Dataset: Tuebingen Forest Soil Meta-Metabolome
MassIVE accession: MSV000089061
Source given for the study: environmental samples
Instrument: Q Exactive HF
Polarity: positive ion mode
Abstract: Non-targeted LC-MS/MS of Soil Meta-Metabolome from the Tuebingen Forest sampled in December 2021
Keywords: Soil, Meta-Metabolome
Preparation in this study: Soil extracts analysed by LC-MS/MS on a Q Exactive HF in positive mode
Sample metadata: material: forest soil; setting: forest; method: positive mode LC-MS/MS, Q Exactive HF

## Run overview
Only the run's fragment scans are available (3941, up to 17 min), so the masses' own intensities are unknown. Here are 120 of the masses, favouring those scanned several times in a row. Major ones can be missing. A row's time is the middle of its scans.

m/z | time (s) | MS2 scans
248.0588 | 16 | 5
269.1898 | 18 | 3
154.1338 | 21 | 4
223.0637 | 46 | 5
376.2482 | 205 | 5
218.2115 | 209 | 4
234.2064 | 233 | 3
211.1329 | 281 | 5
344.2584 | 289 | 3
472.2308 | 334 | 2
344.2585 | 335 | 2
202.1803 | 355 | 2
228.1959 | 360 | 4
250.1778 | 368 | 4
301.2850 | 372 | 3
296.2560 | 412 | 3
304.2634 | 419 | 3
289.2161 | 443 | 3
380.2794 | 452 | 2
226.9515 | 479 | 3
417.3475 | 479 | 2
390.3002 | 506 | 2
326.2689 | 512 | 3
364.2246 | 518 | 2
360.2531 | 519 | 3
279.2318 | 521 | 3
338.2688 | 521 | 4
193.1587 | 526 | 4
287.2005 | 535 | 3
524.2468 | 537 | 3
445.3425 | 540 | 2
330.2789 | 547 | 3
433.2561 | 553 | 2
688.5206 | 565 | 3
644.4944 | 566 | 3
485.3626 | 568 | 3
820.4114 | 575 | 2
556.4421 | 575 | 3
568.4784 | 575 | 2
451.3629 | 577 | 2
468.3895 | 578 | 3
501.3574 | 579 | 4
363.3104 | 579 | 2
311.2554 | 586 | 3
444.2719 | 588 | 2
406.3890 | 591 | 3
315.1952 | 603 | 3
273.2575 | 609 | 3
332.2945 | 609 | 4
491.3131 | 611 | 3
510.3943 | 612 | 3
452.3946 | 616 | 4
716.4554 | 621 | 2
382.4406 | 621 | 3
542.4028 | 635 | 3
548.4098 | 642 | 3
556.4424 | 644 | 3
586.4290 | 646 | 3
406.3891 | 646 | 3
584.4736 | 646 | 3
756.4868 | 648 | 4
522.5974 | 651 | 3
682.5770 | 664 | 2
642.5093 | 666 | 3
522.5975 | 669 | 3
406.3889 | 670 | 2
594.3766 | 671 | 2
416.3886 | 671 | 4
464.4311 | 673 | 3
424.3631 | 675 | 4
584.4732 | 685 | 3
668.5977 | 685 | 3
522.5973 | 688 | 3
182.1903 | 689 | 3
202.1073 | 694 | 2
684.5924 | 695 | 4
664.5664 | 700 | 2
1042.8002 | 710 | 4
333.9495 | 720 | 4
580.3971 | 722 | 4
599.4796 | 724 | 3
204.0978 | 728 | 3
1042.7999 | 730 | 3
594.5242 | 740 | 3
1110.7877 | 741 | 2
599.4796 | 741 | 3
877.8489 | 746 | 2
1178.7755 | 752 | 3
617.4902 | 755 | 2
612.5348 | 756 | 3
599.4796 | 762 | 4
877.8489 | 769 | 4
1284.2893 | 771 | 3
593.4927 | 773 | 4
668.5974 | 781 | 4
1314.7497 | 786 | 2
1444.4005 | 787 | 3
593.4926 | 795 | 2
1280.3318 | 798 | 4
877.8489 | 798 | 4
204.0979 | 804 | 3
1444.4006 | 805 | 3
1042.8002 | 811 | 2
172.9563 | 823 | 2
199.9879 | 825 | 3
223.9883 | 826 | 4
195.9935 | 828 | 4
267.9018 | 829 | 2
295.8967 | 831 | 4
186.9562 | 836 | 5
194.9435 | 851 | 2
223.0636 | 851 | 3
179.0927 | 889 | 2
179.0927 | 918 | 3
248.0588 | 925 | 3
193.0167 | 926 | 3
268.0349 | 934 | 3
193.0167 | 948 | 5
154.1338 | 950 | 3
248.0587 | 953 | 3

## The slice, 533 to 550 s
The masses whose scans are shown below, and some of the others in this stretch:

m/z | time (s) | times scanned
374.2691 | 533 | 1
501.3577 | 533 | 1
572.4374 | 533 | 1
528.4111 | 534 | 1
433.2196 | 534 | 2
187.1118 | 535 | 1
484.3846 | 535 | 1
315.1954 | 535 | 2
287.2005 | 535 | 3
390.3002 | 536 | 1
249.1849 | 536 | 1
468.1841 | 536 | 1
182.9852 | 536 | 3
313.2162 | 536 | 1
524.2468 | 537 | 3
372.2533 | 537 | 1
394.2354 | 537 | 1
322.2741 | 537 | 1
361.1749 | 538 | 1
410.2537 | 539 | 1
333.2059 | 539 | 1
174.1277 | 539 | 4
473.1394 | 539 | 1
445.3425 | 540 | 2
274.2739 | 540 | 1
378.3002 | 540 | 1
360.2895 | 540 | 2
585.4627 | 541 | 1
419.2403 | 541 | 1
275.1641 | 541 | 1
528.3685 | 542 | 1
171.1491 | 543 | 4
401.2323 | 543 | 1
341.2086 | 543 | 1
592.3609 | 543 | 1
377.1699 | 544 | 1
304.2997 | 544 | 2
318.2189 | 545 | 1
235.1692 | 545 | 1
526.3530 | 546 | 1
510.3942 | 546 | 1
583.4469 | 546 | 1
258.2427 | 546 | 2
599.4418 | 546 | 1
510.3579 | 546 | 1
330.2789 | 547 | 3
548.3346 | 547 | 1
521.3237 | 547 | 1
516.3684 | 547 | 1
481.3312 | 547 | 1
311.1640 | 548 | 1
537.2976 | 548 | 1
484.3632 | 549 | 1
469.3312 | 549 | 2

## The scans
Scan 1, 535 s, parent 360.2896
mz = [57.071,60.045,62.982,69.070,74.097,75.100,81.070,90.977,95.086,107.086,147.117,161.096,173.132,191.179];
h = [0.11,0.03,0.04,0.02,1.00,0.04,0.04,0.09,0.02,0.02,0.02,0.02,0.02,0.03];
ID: Ion formula probably C23H38NO2+. (p = 0.80).
Assigned peaks:
- 74.097: C4H12N+
- 57.071: C4H9+

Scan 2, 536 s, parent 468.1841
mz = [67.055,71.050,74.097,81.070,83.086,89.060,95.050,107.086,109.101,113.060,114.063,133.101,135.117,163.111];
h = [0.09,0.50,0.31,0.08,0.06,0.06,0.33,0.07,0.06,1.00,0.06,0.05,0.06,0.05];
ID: Low-mass fragments fit 135.117 C10H15+, 133.101 C10H13+, 113.060 C6H9O2+, 109.101 C8H13+, 107.086 C8H11+, 95.050 C6H7O+, 89.060 C4H9O2+, 81.070 C6H9+, 74.097 C4H12N+, 67.055 C5H7+. No confident formula. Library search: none.

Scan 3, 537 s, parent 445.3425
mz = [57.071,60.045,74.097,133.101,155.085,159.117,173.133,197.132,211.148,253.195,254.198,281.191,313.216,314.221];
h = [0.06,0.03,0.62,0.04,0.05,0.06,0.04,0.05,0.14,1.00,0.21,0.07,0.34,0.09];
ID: Ion formula probably C27H45N2O3+. Another ion of the same compound would help confirm this. (p = 0.50).
Assigned peaks:
- 313.216: C21H29O2+
- 253.195: C19H25+
- 211.148: C16H19+
- 197.132: C15H17+
- 159.117: C12H15+
- 155.085: C12H11+
- 74.097: C4H12N+
- 57.071: C4H9+

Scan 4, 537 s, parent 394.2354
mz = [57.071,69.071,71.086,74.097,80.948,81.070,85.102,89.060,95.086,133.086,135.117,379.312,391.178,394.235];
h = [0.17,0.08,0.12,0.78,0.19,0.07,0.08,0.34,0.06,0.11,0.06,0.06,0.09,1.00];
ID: Ion formula probably C23H33NNaO3+. Another ion of the same compound would help confirm this. (p = 0.70).
Assigned peaks:
- 394.235: C23H33NNaO3+ (precursor)
- 135.117: C10H15+
- 95.086: C7H11+
- 85.102: C6H13+
- 81.070: C6H9+
- 74.097: C4H12N+
- 71.086: C5H11+
- 69.071: C5H9+
- 57.071: C4H9+

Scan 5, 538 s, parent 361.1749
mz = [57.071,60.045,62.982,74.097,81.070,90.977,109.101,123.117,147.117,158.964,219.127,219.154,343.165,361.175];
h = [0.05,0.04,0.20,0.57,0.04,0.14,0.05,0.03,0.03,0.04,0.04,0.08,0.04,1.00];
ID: Low-mass fragments fit 147.117 C11H15+, 123.117 C9H15+, 109.101 C8H13+, 81.070 C6H9+, 60.045 C2H6NO+. No confident formula. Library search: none.

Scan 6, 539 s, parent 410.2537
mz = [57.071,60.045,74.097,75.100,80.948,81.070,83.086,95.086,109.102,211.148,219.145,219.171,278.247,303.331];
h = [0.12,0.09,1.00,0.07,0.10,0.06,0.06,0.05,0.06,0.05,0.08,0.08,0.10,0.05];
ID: Ion formula probably C22H36NO6+. (p = 0.61).
Assigned peaks:
- 278.247: C18H32NO+
- 211.148: C16H19+
- 109.102: C8H13+
- 95.086: C7H11+
- 83.086: C6H11+
- 81.070: C6H9+
- 74.097: C4H12N+
- 60.045: C2H6NO+
- 57.071: C4H9+

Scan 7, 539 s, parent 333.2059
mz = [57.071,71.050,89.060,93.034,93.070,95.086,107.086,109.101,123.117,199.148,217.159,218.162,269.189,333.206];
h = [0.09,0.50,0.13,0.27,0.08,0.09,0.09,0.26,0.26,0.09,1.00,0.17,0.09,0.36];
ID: Ion C20H29O4+, likely [M+H]+ of C20H28O4; structure open. (p = 0.77).
Assigned peaks:
- 333.206: C20H29O4+ (precursor)
- 217.159: C15H21O+
- 199.148: C15H19+
- 123.117: C9H15+
- 109.101: C8H13+
- 107.086: C8H11+
- 95.086: C7H11+
- 93.070: C7H9+
- 93.034: C6H5O+
- 71.050: C4H7O+
- 57.071: C4H9+

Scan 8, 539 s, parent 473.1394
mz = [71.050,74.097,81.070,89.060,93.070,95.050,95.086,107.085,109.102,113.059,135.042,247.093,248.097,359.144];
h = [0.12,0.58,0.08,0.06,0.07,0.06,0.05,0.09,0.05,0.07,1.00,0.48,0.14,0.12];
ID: Low-mass fragments fit 109.102 C8H13+, 107.085 C8H11+, 95.086 C7H11+, 95.050 C6H7O+, 93.070 C7H9+, 89.060 C4H9O2+, 81.070 C6H9+, 74.097 C4H12N+, 71.050 C4H7O+. No confident formula. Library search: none.

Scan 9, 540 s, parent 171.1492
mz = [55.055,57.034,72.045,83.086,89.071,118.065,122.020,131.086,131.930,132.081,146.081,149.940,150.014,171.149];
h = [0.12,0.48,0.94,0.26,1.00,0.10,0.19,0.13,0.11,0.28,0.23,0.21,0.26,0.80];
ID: Ion C9H19N2O+, likely [M+H]+ of C9H18N2O; structure open. (p = 0.72).
Assigned peaks:
- 171.149: C9H19N2O+ (precursor)
- 89.071: C3H9N2O+ loss of C6H10
- 83.086: C6H11+ loss of C3H8N2O
- 72.045: C3H6NO+ loss of C6H13N
- 57.034: C3H5O+
- 55.055: C4H7+

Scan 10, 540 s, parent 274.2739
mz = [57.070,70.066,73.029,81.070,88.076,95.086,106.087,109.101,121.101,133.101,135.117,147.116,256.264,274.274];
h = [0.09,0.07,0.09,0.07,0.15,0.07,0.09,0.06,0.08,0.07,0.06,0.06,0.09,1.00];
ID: Ion formula probably C16H36NO2+. (p = 0.86).
Assigned peaks:
- 274.274: C16H36NO2+ (precursor)
- 256.264: C16H34NO+ loss of H2O
- 135.117: C10H15+
- 121.101: C9H13+
- 109.101: C8H13+
- 106.087: C4H12NO2+
- 95.086: C7H11+
- 88.076: C4H10NO+
- 81.070: C6H9+
- 73.029: C3H5O2+
- 70.066: C4H8N+
- 57.070: C4H9+
Ranked candidates:
- 26% Palmitic acid, CCCCCCCCCCCCCCCC(=O)O as [M+NH4]+
- 6% Methyl pentadecanoate, CCCCCCCCCCCCCCC(=O)OC as [M+NH4]+
- 4% Lauryldiethanolamine, CCCCCCCCCCCCN(CCO)CCO as [M+H]+
- 64% none of these

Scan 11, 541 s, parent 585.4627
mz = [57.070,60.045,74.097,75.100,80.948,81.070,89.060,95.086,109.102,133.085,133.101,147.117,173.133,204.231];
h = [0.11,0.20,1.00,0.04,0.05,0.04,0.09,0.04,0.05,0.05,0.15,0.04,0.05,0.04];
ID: Low-mass fragments fit 173.133 C13H17+, 133.101 C10H13+, 109.102 C8H13+, 89.060 C4H9O2+. No confident formula. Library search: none.

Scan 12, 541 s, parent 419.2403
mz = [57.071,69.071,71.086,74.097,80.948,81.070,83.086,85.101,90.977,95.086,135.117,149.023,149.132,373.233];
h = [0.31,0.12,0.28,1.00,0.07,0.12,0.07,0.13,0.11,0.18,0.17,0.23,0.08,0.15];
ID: Ion formula probably C22H36NaO6+. (p = 0.51).
Assigned peaks:
- 149.132: C11H17+
- 149.023: C8H5O3+
- 135.117: C10H15+
- 95.086: C7H11+
- 85.101: C6H13+
- 83.086: C6H11+
- 81.070: C6H9+
- 71.086: C5H11+
- 69.071: C5H9+
- 57.071: C4H9+

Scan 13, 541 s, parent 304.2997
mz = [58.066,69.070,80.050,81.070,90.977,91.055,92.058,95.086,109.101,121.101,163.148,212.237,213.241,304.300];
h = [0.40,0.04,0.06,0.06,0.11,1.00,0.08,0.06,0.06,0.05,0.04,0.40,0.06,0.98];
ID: Benzododecinium, CCCCCCCCCCCC[N+](C)(C)Cc1ccccc1 or a close isomer (C21H38N, [M]+). (p = 0.91).
Assigned peaks:
- 304.300: C21H38N+ (precursor)
- 212.237: C14H30N+ loss of C7H8
- 121.101: C9H13+
- 109.101: C8H13+
- 95.086: C7H11+
- 91.055: C7H7+
- 81.070: C6H9+
- 80.050: C5H6N+
- 69.070: C5H9+
- 58.066: C3H8N+

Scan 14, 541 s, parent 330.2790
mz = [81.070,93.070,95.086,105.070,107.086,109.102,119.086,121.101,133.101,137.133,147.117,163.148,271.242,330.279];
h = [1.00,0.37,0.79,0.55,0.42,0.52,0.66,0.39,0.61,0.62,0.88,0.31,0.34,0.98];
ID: Ion formula C22H36NO+; adduct and structure open. (p = 0.97). Likely class: Prenol lipids.
Assigned peaks:
- 330.279: C22H36NO+ (precursor)
- 271.242: C20H31+ loss of C2H5NO
- 163.148: C12H19+
- 147.117: C11H15+
- 137.133: C10H17+
- 133.101: C10H13+
- 121.101: C9H13+
- 119.086: C9H11+
- 109.102: C8H13+
- 107.086: C8H11+
- 105.070: C8H9+
- 95.086: C7H11+
- 93.070: C7H9+
- 81.070: C6H9+

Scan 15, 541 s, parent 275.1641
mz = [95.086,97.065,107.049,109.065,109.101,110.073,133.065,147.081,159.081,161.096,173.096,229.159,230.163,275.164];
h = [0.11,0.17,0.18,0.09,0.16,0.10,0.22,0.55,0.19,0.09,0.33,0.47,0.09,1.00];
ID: Ion C17H23O3+, likely [M+H]+ of C17H22O3; structure open. (p = 0.96).
Assigned peaks:
- 275.164: C17H23O3+ (precursor)
- 229.159: C16H21O+ loss of CH2O2
- 173.096: C12H13O+
- 161.096: C11H13O+
- 159.081: C11H11O+
- 147.081: C10H11O+
- 133.065: C9H9O+
- 109.101: C8H13+
- 109.065: C7H9O+
- 107.049: C7H7O+
- 97.065: C6H9O+
- 95.086: C7H11+
Ranked candidates for C17H22O3 [M+H]+:
- 30% Podocarpic acid, CC1(C(=O)O)CCCC2(C)c3cc(O)ccc3CCC12
- 3% CC1(C(=O)O)CCCC2(C)C3C=CC(=O)C=C3CCC12 (in silico)
- 67% none of these

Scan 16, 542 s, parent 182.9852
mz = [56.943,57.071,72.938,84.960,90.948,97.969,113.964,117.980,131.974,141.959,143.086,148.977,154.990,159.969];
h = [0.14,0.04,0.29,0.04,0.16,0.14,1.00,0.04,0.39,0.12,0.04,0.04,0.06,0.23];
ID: Likely inorganic or metal-containing ion. (p = 0.80)

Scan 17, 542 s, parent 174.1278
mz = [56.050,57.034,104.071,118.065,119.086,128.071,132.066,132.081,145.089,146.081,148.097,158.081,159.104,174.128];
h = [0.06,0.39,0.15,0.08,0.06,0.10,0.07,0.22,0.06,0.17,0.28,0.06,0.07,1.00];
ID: Ion formula probably C12H16N+.

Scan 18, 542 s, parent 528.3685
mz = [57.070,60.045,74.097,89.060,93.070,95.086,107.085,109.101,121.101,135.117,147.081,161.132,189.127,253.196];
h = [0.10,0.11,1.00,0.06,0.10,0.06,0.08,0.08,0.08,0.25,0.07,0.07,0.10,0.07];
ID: Ion formula probably C32H50NO5+. (p = 0.64).
Assigned peaks:
- 253.196: C19H25+
- 189.127: C13H17O+
- 161.132: C12H17+
- 147.081: C10H11O+
- 135.117: C10H15+
- 121.101: C9H13+
- 109.101: C8H13+
- 107.085: C8H11+
- 95.086: C7H11+
- 93.070: C7H9+
- 74.097: C4H12N+
- 60.045: C2H6NO+
- 57.070: C4H9+

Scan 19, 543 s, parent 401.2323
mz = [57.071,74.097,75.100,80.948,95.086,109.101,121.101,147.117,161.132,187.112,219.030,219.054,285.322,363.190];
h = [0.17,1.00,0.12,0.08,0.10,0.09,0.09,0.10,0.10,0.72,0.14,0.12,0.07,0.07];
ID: Ion formula probably C24H33O5+. Some main peaks are unassigned, so the spectrum may be mixed.

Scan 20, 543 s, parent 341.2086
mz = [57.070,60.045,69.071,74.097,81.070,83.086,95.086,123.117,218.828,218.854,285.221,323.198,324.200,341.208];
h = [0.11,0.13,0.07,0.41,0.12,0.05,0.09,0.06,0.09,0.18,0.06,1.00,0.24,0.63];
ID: Ion formula probably C20H30NaO3+. (p = 0.61).
Assigned peaks:
- 341.208: C20H30NaO3+ (precursor)
- 323.198: C20H28NaO2+ loss of H2O
- 123.117: C9H15+
- 95.086: C7H11+
- 83.086: C6H11+
- 81.070: C6H9+
- 69.071: C5H9+
- 57.070: C4H9+

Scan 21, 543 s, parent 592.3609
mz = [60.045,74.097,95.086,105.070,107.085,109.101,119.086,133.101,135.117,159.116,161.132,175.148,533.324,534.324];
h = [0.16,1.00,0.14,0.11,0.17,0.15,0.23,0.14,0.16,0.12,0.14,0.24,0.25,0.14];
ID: Low-mass fragments fit 135.117 C10H15+, 133.101 C10H13+, 119.086 C9H11+, 109.101 C8H13+, 107.085 C8H11+, 105.070 C8H9+, 95.086 C7H11+, 74.097 C4H12N+, 60.045 C2H6NO+. No confident formula. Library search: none.

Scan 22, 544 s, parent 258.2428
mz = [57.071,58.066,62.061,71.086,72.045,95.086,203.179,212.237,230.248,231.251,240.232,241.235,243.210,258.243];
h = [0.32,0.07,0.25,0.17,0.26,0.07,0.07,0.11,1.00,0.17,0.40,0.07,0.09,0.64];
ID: Ion C15H32NO2+, likely [M+H]+ of C15H31NO2; structure open. (p = 0.90).
Assigned peaks:
- 258.243: C15H32NO2+ (precursor)
- 240.232: C15H30NO+ loss of H2O
- 230.248: C14H32NO+ loss of CO
- 212.237: C14H30N+ loss of CH2O2
- 95.086: C7H11+
- 72.045: C3H6NO+
- 71.086: C5H11+
- 62.061: C2H8NO+
- 58.066: C3H8N+
- 57.071: C4H9+
Ranked candidates for C15H31NO2 [M+H]+:
- 20% CCCCCCCCCCCCN(C=O)CCO (in silico)
- 80% none of these

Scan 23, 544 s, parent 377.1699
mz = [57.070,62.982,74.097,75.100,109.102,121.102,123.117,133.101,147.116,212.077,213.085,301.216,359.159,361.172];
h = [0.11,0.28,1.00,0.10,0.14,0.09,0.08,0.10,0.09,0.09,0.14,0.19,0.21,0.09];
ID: Precursor loses H2O to 359.159. Low-mass fragments fit 133.101 C10H13+, 123.117 C9H15+. No confident formula. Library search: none.

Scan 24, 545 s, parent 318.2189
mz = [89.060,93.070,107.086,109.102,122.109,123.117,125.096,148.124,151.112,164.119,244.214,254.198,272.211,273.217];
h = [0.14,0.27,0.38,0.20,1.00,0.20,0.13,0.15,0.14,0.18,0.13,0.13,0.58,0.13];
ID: Low-mass fragments fit 151.112 C10H15O+, 125.096 C8H13O+, 109.102 C8H13+, 107.086 C8H11+, 93.070 C7H9+, 89.060 C4H9O2+. No confident formula. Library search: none.

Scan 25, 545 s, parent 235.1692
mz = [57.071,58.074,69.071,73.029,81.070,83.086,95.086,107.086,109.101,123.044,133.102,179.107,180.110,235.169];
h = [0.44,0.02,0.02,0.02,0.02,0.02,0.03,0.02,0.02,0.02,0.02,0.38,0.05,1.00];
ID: [M+H]+ of C15H22O2, probably 3,5-Ditert-butyl-4-hydroxybenzaldehyde, CC(C)(C)c1cc(C=O)cc(C(C)(C)C)c1O. (p = 0.85).
Assigned peaks:
- 235.169: C15H23O2+ (precursor)
- 179.107: C11H15O2+ (piece *c1cc(C=O)cc(C(C)(C)C)c1O)
- 133.102: C10H13+
- 123.044: C7H7O2+
- 95.086: C7H11+
- 81.070: C6H9+
- 69.071: C5H9+
- 57.071: C4H9+ (piece *C(C)(C)C)
Ranked candidates for C15H22O2 [M+H]+:
- 85% 3,5-Ditert-butyl-4-hydroxybenzaldehyde, CC(C)(C)c1cc(C=O)cc(C(C)(C)C)c1O
- 6% 3,5-Di-tert-butylsalicylaldehyde, CC(C)(C)c1cc(C=O)c(O)c(C(C)(C)C)c1
- 9% none of these

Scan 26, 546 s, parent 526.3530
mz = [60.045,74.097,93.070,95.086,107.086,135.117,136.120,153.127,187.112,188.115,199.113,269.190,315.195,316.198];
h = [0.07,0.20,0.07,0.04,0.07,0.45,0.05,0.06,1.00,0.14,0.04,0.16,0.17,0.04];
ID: Ion formula probably C32H48NO5+. Another ion of the same compound would help confirm this. (p = 0.66).
Assigned peaks:
- 315.195: C20H27O3+
- 269.190: C19H25O+
- 187.112: C13H15O+
- 153.127: C10H17O+
- 135.117: C10H15+
- 107.086: C8H11+
- 95.086: C7H11+
- 93.070: C7H9+
- 74.097: C4H12N+
- 60.045: C2H6NO+

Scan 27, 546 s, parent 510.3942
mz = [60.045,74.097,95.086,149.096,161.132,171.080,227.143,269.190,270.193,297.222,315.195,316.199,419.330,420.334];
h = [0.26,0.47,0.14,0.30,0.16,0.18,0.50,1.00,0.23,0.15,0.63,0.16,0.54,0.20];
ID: Ion formula probably C33H52NO3+. Another ion of the same compound would help confirm this. (p = 0.61).
Assigned peaks:
- 419.330: C30H43O+ loss of C3H9NO2
- 315.195: C20H27O3+
- 297.222: C21H29O+
- 269.190: C19H25O+
- 227.143: C16H19O+
- 171.080: C12H11O+
- 161.132: C12H17+
- 149.096: C10H13O+
- 95.086: C7H11+
- 74.097: C4H12N+
- 60.045: C2H6NO+

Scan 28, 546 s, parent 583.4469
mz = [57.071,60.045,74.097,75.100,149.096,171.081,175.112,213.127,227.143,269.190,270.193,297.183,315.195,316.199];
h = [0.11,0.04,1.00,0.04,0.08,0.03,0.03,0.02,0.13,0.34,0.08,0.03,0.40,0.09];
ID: Ion formula probably C36H59N2O4+. (p = 0.75).
Assigned peaks:
- 315.195: C20H27O3+
- 269.190: C19H25O+
- 227.143: C16H19O+
- 149.096: C10H13O+
- 74.097: C4H12N+
- 57.071: C4H9+
Ranked candidates for C36H58N2O4 [M+H]+:
- 20% COC(=O)C1(C)CCC2(C)CCC3(C)C(=CC(=O)C4C5(C)CCC(NC(=O)NCC(C)C)C(C)(C)C5CCC43C)C2C1
- 80% none of these

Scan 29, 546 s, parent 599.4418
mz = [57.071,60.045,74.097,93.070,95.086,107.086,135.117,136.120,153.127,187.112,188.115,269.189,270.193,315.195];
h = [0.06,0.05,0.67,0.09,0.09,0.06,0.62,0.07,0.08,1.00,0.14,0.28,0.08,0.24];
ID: Low-mass fragments fit 153.127 C10H17O+, 135.117 C10H15+, 107.086 C8H11+, 95.086 C7H11+, 93.070 C7H9+. No confident formula. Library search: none.

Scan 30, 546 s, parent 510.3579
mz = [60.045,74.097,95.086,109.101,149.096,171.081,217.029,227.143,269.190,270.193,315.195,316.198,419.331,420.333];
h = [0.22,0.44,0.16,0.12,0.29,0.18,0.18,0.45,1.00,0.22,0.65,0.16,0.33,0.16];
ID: Ion formula probably C32H48NO4+. Another ion of the same compound would help confirm this. (p = 0.79).
Assigned peaks:
- 419.331: C30H43O+ loss of C2H5NO3
- 315.195: C20H27O3+
- 269.190: C19H25O+
- 227.143: C16H19O+
- 171.081: C12H11O+
- 149.096: C10H13O+
- 109.101: C8H13+
- 95.086: C7H11+
- 74.097: C4H12N+
- 60.045: C2H6NO+

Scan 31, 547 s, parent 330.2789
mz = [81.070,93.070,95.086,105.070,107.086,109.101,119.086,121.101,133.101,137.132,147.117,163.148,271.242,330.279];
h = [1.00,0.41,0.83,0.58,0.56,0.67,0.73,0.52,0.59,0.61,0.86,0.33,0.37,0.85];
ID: Ion formula C22H36NO+; adduct and structure open. (p = 0.97).
Assigned peaks:
- 330.279: C22H36NO+ (precursor)
- 271.242: C20H31+ loss of C2H5NO
- 163.148: C12H19+
- 147.117: C11H15+
- 137.132: C10H17+
- 133.101: C10H13+
- 121.101: C9H13+
- 119.086: C9H11+
- 109.101: C8H13+
- 107.086: C8H11+
- 105.070: C8H9+
- 95.086: C7H11+
- 93.070: C7H9+
- 81.070: C6H9+

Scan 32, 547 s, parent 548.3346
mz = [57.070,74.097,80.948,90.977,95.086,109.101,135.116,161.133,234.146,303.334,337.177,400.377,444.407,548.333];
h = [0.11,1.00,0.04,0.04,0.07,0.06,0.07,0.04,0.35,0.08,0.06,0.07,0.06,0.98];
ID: Low-mass fragments fit 109.101 C8H13+, 95.086 C7H11+, 74.097 C4H12N+. Candidate ion formulas, none certain: C27H51NO8P+, score 0.47. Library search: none.

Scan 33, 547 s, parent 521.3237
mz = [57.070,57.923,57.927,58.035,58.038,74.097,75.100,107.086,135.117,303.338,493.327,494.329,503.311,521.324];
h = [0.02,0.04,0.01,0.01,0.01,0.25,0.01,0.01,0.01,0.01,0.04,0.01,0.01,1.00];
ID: Ion formula probably C31H46NaO5+. Another ion of the same compound would help confirm this.

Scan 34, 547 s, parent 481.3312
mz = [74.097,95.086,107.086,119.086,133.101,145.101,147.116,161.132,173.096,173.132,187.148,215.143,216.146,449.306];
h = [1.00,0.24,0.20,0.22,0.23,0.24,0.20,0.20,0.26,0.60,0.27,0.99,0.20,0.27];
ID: Ion formula probably C31H45O4+. (p = 0.76).
Assigned peaks:
- 449.306: C30H41O3+ loss of CH4O
- 215.143: C15H19O+
- 187.148: C14H19+
- 173.132: C13H17+
- 173.096: C12H13O+
- 161.132: C12H17+
- 147.116: C11H15+
- 145.101: C11H13+
- 133.101: C10H13+
- 119.086: C9H11+
- 107.086: C8H11+
- 95.086: C7H11+

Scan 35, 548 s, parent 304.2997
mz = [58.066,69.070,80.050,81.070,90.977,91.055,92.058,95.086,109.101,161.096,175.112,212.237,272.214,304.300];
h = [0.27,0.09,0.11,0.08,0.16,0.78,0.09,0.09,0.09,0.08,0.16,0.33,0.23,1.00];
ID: [M]+ of C21H38N; a weak lead is Benzododecinium, CCCCCCCCCCCC[N+](C)(C)Cc1ccccc1 or something close to it. A better scan would help confirm this. (p = 0.50).
Assigned peaks:
- 304.300: C21H38N+ (precursor)
- 212.237: C14H30N+ loss of C7H8
- 109.101: C8H13+
- 95.086: C7H11+
- 91.055: C7H7+
- 81.070: C6H9+
- 80.050: C5H6N+
- 69.070: C5H9+
- 58.066: C3H8N+
Ranked candidates for C21H38N [M]+:
- 42% Benzododecinium, CCCCCCCCCCCC[N+](C)(C)Cc1ccccc1
- 8% Cetylpyridinium, CCCCCCCCCCCCCCCC[n+]1ccccc1
- 50% none of these

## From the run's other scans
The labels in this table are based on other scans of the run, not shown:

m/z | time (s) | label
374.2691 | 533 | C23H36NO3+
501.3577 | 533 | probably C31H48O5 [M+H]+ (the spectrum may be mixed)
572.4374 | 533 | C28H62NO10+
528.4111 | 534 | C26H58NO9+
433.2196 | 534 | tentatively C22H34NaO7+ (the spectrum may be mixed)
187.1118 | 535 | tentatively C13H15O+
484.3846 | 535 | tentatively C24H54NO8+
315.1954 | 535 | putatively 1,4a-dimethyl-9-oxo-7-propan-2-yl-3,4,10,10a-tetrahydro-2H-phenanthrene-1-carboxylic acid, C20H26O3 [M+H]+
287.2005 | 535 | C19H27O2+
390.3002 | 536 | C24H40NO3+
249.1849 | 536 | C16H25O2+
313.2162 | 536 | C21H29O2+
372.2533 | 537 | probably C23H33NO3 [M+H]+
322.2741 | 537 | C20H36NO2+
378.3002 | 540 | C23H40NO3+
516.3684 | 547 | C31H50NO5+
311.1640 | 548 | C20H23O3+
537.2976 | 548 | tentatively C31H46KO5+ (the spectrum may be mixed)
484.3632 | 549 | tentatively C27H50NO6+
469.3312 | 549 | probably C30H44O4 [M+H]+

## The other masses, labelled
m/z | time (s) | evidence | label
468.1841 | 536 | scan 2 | not assigned
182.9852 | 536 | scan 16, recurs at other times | probably an inorganic or metal-containing ion (perhaps background, or a peak's tail)
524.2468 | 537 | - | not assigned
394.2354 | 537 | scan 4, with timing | probably [M+Na]+ of the molecule that gives 372.2533 (C23H33NO3)
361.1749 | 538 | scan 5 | not assigned
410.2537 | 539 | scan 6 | tentatively C22H36NO6+
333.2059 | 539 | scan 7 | probably C20H28O4 [M+H]+
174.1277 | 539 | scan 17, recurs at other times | tentatively C12H16N+ (perhaps background, or a peak's tail)
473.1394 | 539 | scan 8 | not assigned
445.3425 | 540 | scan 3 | tentatively C27H45N2O3+
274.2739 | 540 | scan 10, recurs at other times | tentatively C16H36NO2+ (perhaps background, or a peak's tail)
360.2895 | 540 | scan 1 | tentatively C23H38NO2+
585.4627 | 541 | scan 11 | not assigned
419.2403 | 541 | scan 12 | tentatively C22H36NaO6+
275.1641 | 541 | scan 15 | probably C17H22O3 [M+H]+
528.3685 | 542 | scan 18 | tentatively C32H50NO5+
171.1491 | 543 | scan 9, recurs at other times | probably C9H18N2O [M+H]+ (perhaps background, or a peak's tail)
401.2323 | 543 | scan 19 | tentatively C24H33O5+ (the spectrum may be mixed)
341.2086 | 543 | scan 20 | tentatively C20H30NaO3+
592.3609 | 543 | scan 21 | not assigned
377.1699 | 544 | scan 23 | not assigned
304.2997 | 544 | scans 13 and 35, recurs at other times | Benzododecinium or an isomer, C21H38N [M]+, usually a lab contaminant (perhaps background, or a peak's tail)
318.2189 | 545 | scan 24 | not assigned
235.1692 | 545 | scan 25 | likely 3,5-Ditert-butyl-4-hydroxybenzaldehyde, C15H22O2 [M+H]+, usually a lab contaminant
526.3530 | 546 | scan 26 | tentatively C32H48NO5+
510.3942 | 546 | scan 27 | tentatively C33H52NO3+
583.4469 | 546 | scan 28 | tentatively C36H59N2O4+
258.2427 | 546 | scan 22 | probably C15H31NO2 [M+H]+
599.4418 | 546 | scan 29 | not assigned
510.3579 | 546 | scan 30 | tentatively C32H48NO4+
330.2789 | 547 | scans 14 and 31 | C22H36NO+
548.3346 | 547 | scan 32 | not assigned
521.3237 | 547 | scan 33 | tentatively C31H46NaO5+
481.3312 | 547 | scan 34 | tentatively C31H45O4+

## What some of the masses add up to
- At 537 s, 2 masses probably come from one molecule, C23H33NO3: 372.2533 [M+H]+ and 394.2354 [M+Na]+.